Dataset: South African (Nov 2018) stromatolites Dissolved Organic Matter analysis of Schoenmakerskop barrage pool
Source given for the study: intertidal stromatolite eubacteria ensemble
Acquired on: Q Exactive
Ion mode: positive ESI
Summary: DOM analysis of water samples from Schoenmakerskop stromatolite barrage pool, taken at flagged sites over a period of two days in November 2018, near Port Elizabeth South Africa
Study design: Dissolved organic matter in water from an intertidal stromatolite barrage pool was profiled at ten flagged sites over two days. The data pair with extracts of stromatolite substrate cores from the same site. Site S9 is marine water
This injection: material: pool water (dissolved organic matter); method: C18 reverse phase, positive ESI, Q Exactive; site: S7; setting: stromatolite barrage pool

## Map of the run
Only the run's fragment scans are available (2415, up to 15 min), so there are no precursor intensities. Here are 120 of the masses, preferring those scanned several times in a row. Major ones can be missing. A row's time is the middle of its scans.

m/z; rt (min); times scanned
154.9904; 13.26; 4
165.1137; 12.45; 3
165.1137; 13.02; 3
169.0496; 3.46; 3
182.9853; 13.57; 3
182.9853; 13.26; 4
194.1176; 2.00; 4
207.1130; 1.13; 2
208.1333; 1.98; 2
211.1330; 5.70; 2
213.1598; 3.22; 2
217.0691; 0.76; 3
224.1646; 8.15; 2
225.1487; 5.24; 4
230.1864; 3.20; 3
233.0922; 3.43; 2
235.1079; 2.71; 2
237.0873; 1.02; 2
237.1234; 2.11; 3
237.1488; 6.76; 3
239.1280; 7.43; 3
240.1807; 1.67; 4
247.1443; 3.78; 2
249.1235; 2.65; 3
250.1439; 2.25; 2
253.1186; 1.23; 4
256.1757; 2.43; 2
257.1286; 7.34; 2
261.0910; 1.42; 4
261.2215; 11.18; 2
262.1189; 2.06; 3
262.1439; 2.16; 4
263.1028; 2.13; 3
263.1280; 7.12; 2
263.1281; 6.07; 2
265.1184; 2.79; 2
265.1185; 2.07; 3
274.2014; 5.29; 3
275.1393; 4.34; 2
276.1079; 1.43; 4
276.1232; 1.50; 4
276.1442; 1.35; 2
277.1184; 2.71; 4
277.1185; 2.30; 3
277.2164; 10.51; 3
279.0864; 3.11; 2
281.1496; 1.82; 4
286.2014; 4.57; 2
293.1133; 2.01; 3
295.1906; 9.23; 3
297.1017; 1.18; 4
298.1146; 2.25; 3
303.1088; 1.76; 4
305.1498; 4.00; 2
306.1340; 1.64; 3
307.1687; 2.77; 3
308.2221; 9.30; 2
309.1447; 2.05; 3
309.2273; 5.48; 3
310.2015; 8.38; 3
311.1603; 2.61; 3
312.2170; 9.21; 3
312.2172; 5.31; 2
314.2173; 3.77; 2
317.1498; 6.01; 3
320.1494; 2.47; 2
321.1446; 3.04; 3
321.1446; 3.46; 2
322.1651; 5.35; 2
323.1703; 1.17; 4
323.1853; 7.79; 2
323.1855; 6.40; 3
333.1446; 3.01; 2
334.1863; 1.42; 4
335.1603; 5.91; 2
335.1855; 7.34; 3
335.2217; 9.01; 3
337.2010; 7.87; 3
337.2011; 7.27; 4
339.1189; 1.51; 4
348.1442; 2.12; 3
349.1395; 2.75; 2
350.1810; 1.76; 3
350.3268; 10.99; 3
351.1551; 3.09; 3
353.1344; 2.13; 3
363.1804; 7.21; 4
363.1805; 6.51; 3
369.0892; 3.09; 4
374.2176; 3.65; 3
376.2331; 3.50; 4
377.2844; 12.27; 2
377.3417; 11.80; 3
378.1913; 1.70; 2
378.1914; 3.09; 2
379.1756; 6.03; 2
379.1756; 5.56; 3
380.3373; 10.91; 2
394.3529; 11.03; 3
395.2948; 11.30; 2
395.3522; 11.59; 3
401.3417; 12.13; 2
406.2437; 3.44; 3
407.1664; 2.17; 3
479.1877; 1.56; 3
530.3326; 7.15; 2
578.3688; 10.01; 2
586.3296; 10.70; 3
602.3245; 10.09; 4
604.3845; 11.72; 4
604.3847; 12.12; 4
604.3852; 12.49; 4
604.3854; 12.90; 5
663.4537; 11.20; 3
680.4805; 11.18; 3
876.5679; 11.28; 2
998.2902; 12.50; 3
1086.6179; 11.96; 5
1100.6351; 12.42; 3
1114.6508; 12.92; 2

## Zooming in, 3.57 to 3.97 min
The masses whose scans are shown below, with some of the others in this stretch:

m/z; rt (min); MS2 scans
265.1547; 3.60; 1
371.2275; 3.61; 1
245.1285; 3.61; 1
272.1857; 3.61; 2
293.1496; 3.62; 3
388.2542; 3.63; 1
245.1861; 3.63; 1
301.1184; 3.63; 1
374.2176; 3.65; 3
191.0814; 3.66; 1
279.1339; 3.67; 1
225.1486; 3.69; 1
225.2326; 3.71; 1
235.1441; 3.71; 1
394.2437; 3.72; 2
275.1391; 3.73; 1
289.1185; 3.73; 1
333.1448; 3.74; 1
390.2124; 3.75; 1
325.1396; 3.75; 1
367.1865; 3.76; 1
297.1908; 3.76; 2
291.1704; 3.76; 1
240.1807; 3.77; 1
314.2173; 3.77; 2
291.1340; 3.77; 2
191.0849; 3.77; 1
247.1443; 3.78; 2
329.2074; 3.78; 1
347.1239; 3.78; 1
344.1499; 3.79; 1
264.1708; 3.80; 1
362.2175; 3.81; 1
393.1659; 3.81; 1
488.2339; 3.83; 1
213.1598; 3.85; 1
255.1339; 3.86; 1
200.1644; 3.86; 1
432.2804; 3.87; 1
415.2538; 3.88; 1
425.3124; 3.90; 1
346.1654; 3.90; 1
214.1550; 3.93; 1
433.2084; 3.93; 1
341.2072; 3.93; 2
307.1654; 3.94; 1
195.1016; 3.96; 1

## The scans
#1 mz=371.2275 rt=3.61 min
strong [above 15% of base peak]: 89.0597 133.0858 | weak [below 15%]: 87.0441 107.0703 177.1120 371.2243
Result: Best structure, with high confidence: Octaethylene glycol, OCCOCCOCCOCCOCCOCCOCCOCCO (C16H34O9, [M+H]+). Class: Organooxygen compounds.
Assigned peaks:
- 89.0597 C4H9O2+ (piece *CCOCCO)
- 177.1120 C8H17O4+ (piece *CCOCCOCCOCCO)
- 371.2243 precursor
Structure candidates for C16H34O9 [M+H]+, most likely first:
- 92% Octaethylene glycol, OCCOCCOCCOCCOCCOCCOCCOCCO
- 8% something else

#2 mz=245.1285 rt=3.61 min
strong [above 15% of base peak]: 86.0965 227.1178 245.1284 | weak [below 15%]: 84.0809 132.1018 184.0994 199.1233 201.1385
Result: Ion formula C14H17N2O2+; adduct and structure open.
Assigned peaks:
- 86.0965 C5H12N+
- 201.1385 C13H17N2+ (CO2 lost)
- 227.1178 C14H15N2O+ (H2O lost)
- 245.1284 precursor

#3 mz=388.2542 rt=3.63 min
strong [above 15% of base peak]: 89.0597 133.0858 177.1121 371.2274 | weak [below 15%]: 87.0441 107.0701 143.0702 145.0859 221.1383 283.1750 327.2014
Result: Appears at about the same time as scan 1, and together they fit one molecule, C16H34O9, as [M+H]+ there and [M+NH4]+ here. Best structure, with high confidence: Octaethylene glycol, OCCOCCOCCOCCOCCOCCOCCOCCO (C16H34O9, [M+NH4]+). Class: Organooxygen compounds.
Assigned peaks:
- 87.0441 C4H7O2+
- 89.0597 C4H9O2+ (piece *CCOCCO)
- 177.1121 C8H17O4+ (piece *CCOCCOCCOCCO)
- 283.1750 C12H27O7+ (piece *OCCOCCOCCOCCOCCOCCO)
- 371.2274 C16H35O9+ (NH3 lost)
Structure candidates for C16H34O9 [M+NH4]+, most likely first:
- 91% Octaethylene glycol, OCCOCCOCCOCCOCCOCCOCCOCCO
- 9% something else

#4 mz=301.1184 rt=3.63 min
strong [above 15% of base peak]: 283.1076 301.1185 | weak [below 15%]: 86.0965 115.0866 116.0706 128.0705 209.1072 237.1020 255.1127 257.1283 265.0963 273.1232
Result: Ion C16H17N2O4+, likely [M+H]+ of C16H16N2O4; structure open.
Assigned peaks:
- 116.0706 C5H10NO2+
- 209.1072 C14H13N2+ (C2H4O4 lost)
- 237.1020 C15H13N2O+ (CH2O2 + H2O lost)
- 255.1127 C15H15N2O2+ (CH2O2 lost)
- 257.1283 C15H17N2O2+ (CO2 lost)
- 265.0963 C16H13N2O2+ (2 H2O lost)
- 283.1076 C16H15N2O3+ (H2O lost)
- 301.1185 precursor
Structure candidates for C16H16N2O4 [M+H]+, most likely first:
- 6% O=C(O)CCc1ccnc(-c2cc(CCC(=O)O)ccn2)c1
- 4% Nc1ccc(-c2ccc(N)c(CC(=O)O)c2)cc1CC(=O)O
- 90% something else

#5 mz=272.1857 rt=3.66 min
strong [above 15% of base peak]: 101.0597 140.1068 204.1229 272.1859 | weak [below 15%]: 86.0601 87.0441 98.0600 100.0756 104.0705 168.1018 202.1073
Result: Tentative composition C14H26NO4+.
Assigned peaks:
- 86.0601 C4H8NO+
- 87.0441 C4H7O2+
- 98.0600 C5H8NO+
- 101.0597 C5H9O2+
- 104.0705 C4H10NO2+
- 140.1068 C8H14NO+
- 168.1018 C9H14NO2+
- 204.1229 C9H18NO4+ (C5H8 lost)
- 272.1859 precursor

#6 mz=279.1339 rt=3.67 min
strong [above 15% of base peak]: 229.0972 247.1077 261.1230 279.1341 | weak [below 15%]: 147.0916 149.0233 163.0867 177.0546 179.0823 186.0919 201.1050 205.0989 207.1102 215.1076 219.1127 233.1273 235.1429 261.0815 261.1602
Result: Ion formula C14H19N2O4+; adduct and structure open.
Assigned peaks:
- 149.0233 C8H5O3+
- 163.0867 C9H11N2O+
- 229.0972 C13H13N2O2+
- 247.1077 C13H15N2O3+ (CH4O lost)
- 261.1230 C14H17N2O3+ (H2O lost)
- 279.1341 precursor

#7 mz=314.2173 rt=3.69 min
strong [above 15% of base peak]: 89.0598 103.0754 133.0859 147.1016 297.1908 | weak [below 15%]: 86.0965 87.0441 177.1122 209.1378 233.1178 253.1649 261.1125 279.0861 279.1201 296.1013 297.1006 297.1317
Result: Ion C13H32NO7+, likely [M+NH4]+ of C13H28O7; structure open.
Assigned peaks:
- 89.0598 C4H9O2+
- 103.0754 C5H11O2+
- 147.1016 C7H15O3+
- 297.1908 C13H29O7+ (NH3 lost)
Structure candidates for C13H28O7 [M+NH4]+, most likely first:
- 46% hexaethylene glycol monomethyl ether, COCCOCCOCCOCCOCCOCCO
- 54% something else

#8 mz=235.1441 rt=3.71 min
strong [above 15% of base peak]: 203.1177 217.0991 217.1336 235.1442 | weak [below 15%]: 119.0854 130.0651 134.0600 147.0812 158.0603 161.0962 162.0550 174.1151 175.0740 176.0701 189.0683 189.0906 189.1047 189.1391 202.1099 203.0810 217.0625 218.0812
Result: Ion formula C13H19N2O2+; adduct and structure open.
Assigned peaks:
- 130.0651 C9H8N+
- 134.0600 C8H8NO+
- 162.0550 C9H8NO2+ (C4H11N lost)
- 189.1391 C12H17N2+ (CH2O2 lost)
- 203.1177 C12H15N2O+ (CH4O lost)
- 217.1336 C13H17N2O+ (H2O lost)
- 235.1442 precursor

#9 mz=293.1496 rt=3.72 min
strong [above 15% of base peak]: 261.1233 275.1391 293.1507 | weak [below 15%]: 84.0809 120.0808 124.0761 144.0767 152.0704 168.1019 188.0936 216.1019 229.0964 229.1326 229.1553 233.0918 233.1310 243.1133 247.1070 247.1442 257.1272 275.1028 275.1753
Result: Ion formula C15H21N2O4+; adduct and structure open.
Assigned peaks:
- 84.0809 C5H10N+
- 120.0808 C8H10N+
- 124.0761 C7H10NO+
- 152.0704 C8H10NO2+
- 168.1019 C9H14NO2+
- 216.1019 C13H14NO2+ (C2H7NO2 lost)
- 229.0964 C13H13N2O2+
- 229.1326 C14H17N2O+ (CH2O2 + H2O lost)
- 233.0918 C12H13N2O3+ (C3H8O lost)
- 243.1133 C14H15N2O2+
- 247.1070 C13H15N2O3+ (C2H6O lost)
- 247.1442 C14H19N2O2+ (CH2O2 lost)
- 261.1233 C14H17N2O3+ (CH4O lost)
- 275.1391 C15H19N2O3+ (H2O lost)
- 293.1507 precursor

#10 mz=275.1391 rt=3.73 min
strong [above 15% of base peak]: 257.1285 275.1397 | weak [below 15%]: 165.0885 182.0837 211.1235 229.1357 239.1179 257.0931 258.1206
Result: Ion formula C15H19N2O3+; adduct and structure open.
Assigned peaks:
- 257.1285 C15H17N2O2+ (H2O lost)
- 275.1397 precursor

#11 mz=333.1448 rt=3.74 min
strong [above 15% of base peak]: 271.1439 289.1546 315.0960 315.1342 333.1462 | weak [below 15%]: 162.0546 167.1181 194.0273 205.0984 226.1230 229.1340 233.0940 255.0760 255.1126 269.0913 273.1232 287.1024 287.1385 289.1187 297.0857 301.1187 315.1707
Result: Tentative composition C17H21N2O5+.
Assigned peaks:
- 162.0546 C9H8NO2+
- 167.1181 C9H15N2O+
- 226.1230 C15H16NO+
- 229.1340 C14H17N2O+
- 255.0760 C14H11N2O3+
- 255.1126 C15H15N2O2+ (C2H6O3 lost)
- 269.0913 C15H13N2O3+
- 271.1439 C16H19N2O2+ (CH2O3 lost)
- 273.1232 C15H17N2O3+ (C2H4O2 lost)
- 287.1024 C15H15N2O4+ (C2H6O lost)
- 287.1385 C16H19N2O3+ (CH2O2 lost)
- 289.1187 C15H17N2O4+ (C2H4O lost)
- 289.1546 C16H21N2O3+ (CO2 lost)
- 301.1187 C16H17N2O4+ (CH4O lost)
- 315.1342 C17H19N2O4+ (H2O lost)
- 333.1462 precursor

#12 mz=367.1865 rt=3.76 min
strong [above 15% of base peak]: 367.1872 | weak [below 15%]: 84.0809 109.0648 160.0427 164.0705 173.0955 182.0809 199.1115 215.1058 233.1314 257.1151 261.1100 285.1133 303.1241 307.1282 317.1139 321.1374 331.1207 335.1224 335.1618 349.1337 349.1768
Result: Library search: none. No confident formula. Losses from the precursor: H2O to 349.1768. Low-mass fragments fit 109.0648 C7H9O+, 84.0809 C5H10N+. Possible markers: 84.0809 (lysine or pipecolate immonium).

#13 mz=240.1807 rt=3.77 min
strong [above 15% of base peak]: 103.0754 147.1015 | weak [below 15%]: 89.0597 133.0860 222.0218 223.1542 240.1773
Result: Best structure, with high confidence: Tetraglyme, COCCOCCOCCOCCOC (C10H22O5, [M+NH4]+). Class: Organooxygen compounds.
Assigned peaks:
- 103.0754 C5H11O2+ (piece *CCOCCOC)
- 147.1015 C7H15O3+ (piece *CCOCCOCCOC)
- 223.1542 C10H23O5+ (NH3 lost)
Structure candidates for C10H22O5 [M+NH4]+, most likely first:
- 97% Tetraglyme, COCCOCCOCCOCCOC
- 3% something else

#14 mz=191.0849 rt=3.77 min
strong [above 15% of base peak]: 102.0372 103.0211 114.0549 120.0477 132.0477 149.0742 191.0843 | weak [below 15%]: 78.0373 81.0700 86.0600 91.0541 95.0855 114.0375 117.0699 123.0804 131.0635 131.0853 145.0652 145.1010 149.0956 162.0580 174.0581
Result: Ion formula C7H15N2O2S+; adduct and structure open. Class: Carboxylic acids and derivatives.
Assigned peaks:
- 78.0373 C2H8NS+
- 95.0855 C7H11+ (H4N2O2S lost)
- 102.0372 C4H8NS+ (C3H7NO2 lost)
- 103.0211 C4H7OS+ (C3H8N2O lost)
- 114.0375 C5H8NS+ (C2H7NO2 lost)
- 114.0549 C5H8NO2+ (C2H7NS lost)
- 120.0477 C4H10NOS+ (C3H5NO lost)
- 131.0635 C5H11N2S+ (C2H4O2 lost)
- 132.0477 C5H10NOS+ (C2H5NO lost)
- 149.0742 C5H13N2OS+ (C2H2O lost)
- 174.0581 C7H12NO2S+ (NH3 lost)
- 191.0843 precursor

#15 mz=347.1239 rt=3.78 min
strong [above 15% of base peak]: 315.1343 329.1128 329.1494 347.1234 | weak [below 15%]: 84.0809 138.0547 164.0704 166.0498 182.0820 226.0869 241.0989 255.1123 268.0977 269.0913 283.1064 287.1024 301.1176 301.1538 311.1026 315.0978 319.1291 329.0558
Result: Ion formula C17H19N2O6+; adduct and structure open.
Assigned peaks:
- 84.0809 C5H10N+
- 138.0547 C7H8NO2+
- 164.0704 C9H10NO2+
- 166.0498 C8H8NO3+
- 182.0820 C9H12NO3+
- 226.0869 C14H12NO2+
- 255.1123 C15H15N2O2+ (C2H4O4 lost)
- 268.0977 C16H14NO3+ (CH5NO3 lost)
- 269.0913 C15H13N2O3+ (C2H6O3 lost)
- 287.1024 C15H15N2O4+ (C2H4O2 lost)
- 301.1176 C16H17N2O4+ (CH2O2 lost)
- 311.1026 C17H15N2O4+ (2 H2O lost)
- 315.0978 C16H15N2O5+ (CH4O lost)
- 319.1291 C16H19N2O5+ (CO lost)
- 329.1128 C17H17N2O5+ (H2O lost)
- 347.1234 precursor

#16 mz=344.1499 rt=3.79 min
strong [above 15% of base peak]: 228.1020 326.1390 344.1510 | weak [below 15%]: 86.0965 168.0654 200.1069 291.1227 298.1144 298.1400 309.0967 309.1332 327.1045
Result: Tentative composition C19H22NO5+.
Assigned peaks:
- 200.1069 C13H14NO+
- 228.1020 C14H14NO2+
- 326.1390 C19H20NO4+ (H2O lost)
- 344.1510 precursor

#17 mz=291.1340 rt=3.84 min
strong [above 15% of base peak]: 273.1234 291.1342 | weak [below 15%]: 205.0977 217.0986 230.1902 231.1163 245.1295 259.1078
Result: Ion formula C15H19N2O4+; adduct and structure open.
Assigned peaks:
- 205.0977 C11H13N2O2+ (C4H6O2 lost)
- 259.1078 C14H15N2O3+ (CH4O lost)
- 273.1234 C15H17N2O3+ (H2O lost)
- 291.1342 precursor

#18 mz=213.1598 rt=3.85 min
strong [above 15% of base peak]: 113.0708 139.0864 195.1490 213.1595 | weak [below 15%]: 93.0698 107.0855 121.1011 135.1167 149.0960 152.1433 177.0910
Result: Ion formula C11H21N2O2+; adduct and structure open.
Assigned peaks:
- 93.0698 C7H9+
- 107.0855 C8H11+
- 113.0708 C5H9N2O+
- 135.1167 C10H15+ (CH6N2O2 lost)
- 139.0864 C7H11N2O+ (C4H10O lost)
- 152.1433 C10H18N+ (CH3NO2 lost)
- 195.1490 C11H19N2O+ (H2O lost)
- 213.1595 precursor

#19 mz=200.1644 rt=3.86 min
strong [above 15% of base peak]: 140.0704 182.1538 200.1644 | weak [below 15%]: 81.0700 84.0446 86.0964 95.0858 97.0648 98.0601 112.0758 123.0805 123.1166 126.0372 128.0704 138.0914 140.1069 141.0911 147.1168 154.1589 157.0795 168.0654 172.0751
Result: Tentative composition C11H22NO2+.
Assigned peaks:
- 81.0700 C6H9+
- 84.0446 C4H6NO+
- 86.0964 C5H12N+
- 95.0858 C7H11+
- 97.0648 C6H9O+
- 98.0601 C5H8NO+
- 112.0758 C6H10NO+ (C5H12O lost)
- 123.1166 C9H15+ (C2H7NO2 lost)
- 128.0704 C6H10NO2+ (C5H12 lost)
- 138.0914 C8H12NO+
- 140.1069 C8H14NO+ (C3H8O lost)
- 141.0911 C8H13O2+ (C3H9N lost)
- 147.1168 C11H15+ (2 H2O + NH3 lost)
- 154.1589 C10H20N+ (CH2O2 lost)
- 182.1538 C11H20NO+ (H2O lost)
- 200.1644 precursor

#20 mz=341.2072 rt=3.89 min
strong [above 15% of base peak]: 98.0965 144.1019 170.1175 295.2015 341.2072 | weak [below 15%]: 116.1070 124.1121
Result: [M+H]+ of C17H28N2O5: Perindoprilat, CCCC(NC(C)C(=O)N1C(C(=O)O)CC2CCCCC21)C(=O)O, or an isomer much like it. Class: Carboxylic acids and derivatives.
Assigned peaks:
- 98.0965 C6H12N+
- 116.1070 C6H14NO+
- 124.1121 C8H14N+
- 144.1019 C7H14NO2+
- 170.1175 C9H16NO2+
- 295.2015 C16H27N2O3+ (CH2O2 lost)
- 341.2072 precursor

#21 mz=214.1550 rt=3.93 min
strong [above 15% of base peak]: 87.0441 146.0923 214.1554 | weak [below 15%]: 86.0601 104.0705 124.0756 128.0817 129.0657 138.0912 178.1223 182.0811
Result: Ion C10H20N3O2+, likely [M+H]+ of C10H19N3O2; structure open.
Assigned peaks:
- 86.0601 C4H8NO+
- 87.0441 C4H7O2+
- 104.0705 C4H10NO2+
- 124.0756 C7H10NO+ (C3H10N2O lost)
- 128.0817 C5H10N3O+ (C5H10O lost)
- 146.0923 C5H12N3O2+ (C5H8 lost)
- 214.1554 precursor
Structure candidates for C10H19N3O2 [M+H]+, most likely first:
- 21% CC(C)=CCNC(N)=NCCCC(=O)O
- 10% N-(3-carboxypropyl)-N-(3-methyl-2-butenyl) guanidine, CC(C)=CCN(CCCC(=O)O)C(=N)N
- 6% CC(C)=CCOC(=O)CCCN=C(N)N (in silico)
- 63% something else

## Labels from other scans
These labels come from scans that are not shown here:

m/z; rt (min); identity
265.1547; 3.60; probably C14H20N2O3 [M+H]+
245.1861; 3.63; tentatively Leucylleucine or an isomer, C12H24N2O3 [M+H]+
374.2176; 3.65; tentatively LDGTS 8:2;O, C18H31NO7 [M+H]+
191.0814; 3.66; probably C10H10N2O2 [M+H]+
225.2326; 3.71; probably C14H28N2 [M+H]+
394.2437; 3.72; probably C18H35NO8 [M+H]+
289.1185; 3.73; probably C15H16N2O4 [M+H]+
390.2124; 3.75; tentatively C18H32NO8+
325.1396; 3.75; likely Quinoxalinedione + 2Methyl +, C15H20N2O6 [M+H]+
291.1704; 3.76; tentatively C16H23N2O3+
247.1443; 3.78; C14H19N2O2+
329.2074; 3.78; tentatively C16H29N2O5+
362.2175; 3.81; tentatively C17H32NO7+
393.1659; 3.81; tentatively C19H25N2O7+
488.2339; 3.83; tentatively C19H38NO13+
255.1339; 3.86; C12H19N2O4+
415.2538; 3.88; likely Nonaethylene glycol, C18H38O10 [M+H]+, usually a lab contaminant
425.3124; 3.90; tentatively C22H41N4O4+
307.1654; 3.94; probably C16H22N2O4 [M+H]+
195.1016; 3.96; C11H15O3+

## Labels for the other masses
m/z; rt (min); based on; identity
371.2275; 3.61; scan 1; Octaethylene glycol, C16H34O9 [M+H]+, usually a lab contaminant
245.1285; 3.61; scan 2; C14H17N2O2+
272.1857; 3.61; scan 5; tentatively C14H26NO4+
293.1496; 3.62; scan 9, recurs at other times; C15H21N2O4+ (perhaps background, or a peak's tail)
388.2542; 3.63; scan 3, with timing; probably [M+NH4]+ of the molecule that gives 371.2275 (Octaethylene glycol), usually a lab contaminant
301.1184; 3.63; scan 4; probably C16H16N2O4 [M+H]+
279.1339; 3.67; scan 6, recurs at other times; C14H19N2O4+ (perhaps background, or a peak's tail)
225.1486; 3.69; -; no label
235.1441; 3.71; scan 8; C13H19N2O2+
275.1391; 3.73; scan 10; C15H19N2O3+
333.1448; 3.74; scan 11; tentatively C17H21N2O5+
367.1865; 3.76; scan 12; no label
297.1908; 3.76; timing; probably [M+H]+ of the molecule that gives 314.2173 (C13H28O7)
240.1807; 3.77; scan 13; Tetraglyme, C10H22O5 [M+NH4]+, usually a lab contaminant
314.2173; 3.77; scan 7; probably C13H28O7 [M+NH4]+
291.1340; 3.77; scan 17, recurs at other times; C15H19N2O4+ (perhaps background, or a peak's tail)
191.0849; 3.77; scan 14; C7H15N2O2S+
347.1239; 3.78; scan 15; C17H19N2O6+
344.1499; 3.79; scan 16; tentatively C19H22NO5+
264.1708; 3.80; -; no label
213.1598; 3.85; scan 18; C11H21N2O2+
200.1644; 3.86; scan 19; tentatively C11H22NO2+
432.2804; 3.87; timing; probably [M+NH4]+ of the molecule that gives 415.2538 (likely Nonaethylene glycol), usually a lab contaminant
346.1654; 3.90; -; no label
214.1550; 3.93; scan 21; probably C10H19N3O2 [M+H]+
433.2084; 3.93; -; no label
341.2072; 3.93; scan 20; Perindoprilat or an isomer, C17H28N2O5 [M+H]+

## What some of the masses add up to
- At 3.61 min, 2 masses probably come from one molecule, Octaethylene glycol (C16H34O9), usually a lab contaminant: 371.2275 [M+H]+ and 388.2542 [M+NH4]+.
- At 3.77 min, 2 masses probably come from one molecule, C13H28O7: 314.2173 [M+NH4]+ and 297.1908 [M+H]+.
- At 3.88 min, 2 masses probably come from one molecule, likely Nonaethylene glycol (C18H38O10), usually a lab contaminant: 415.2538 [M+H]+ and 432.2804 [M+NH4]+.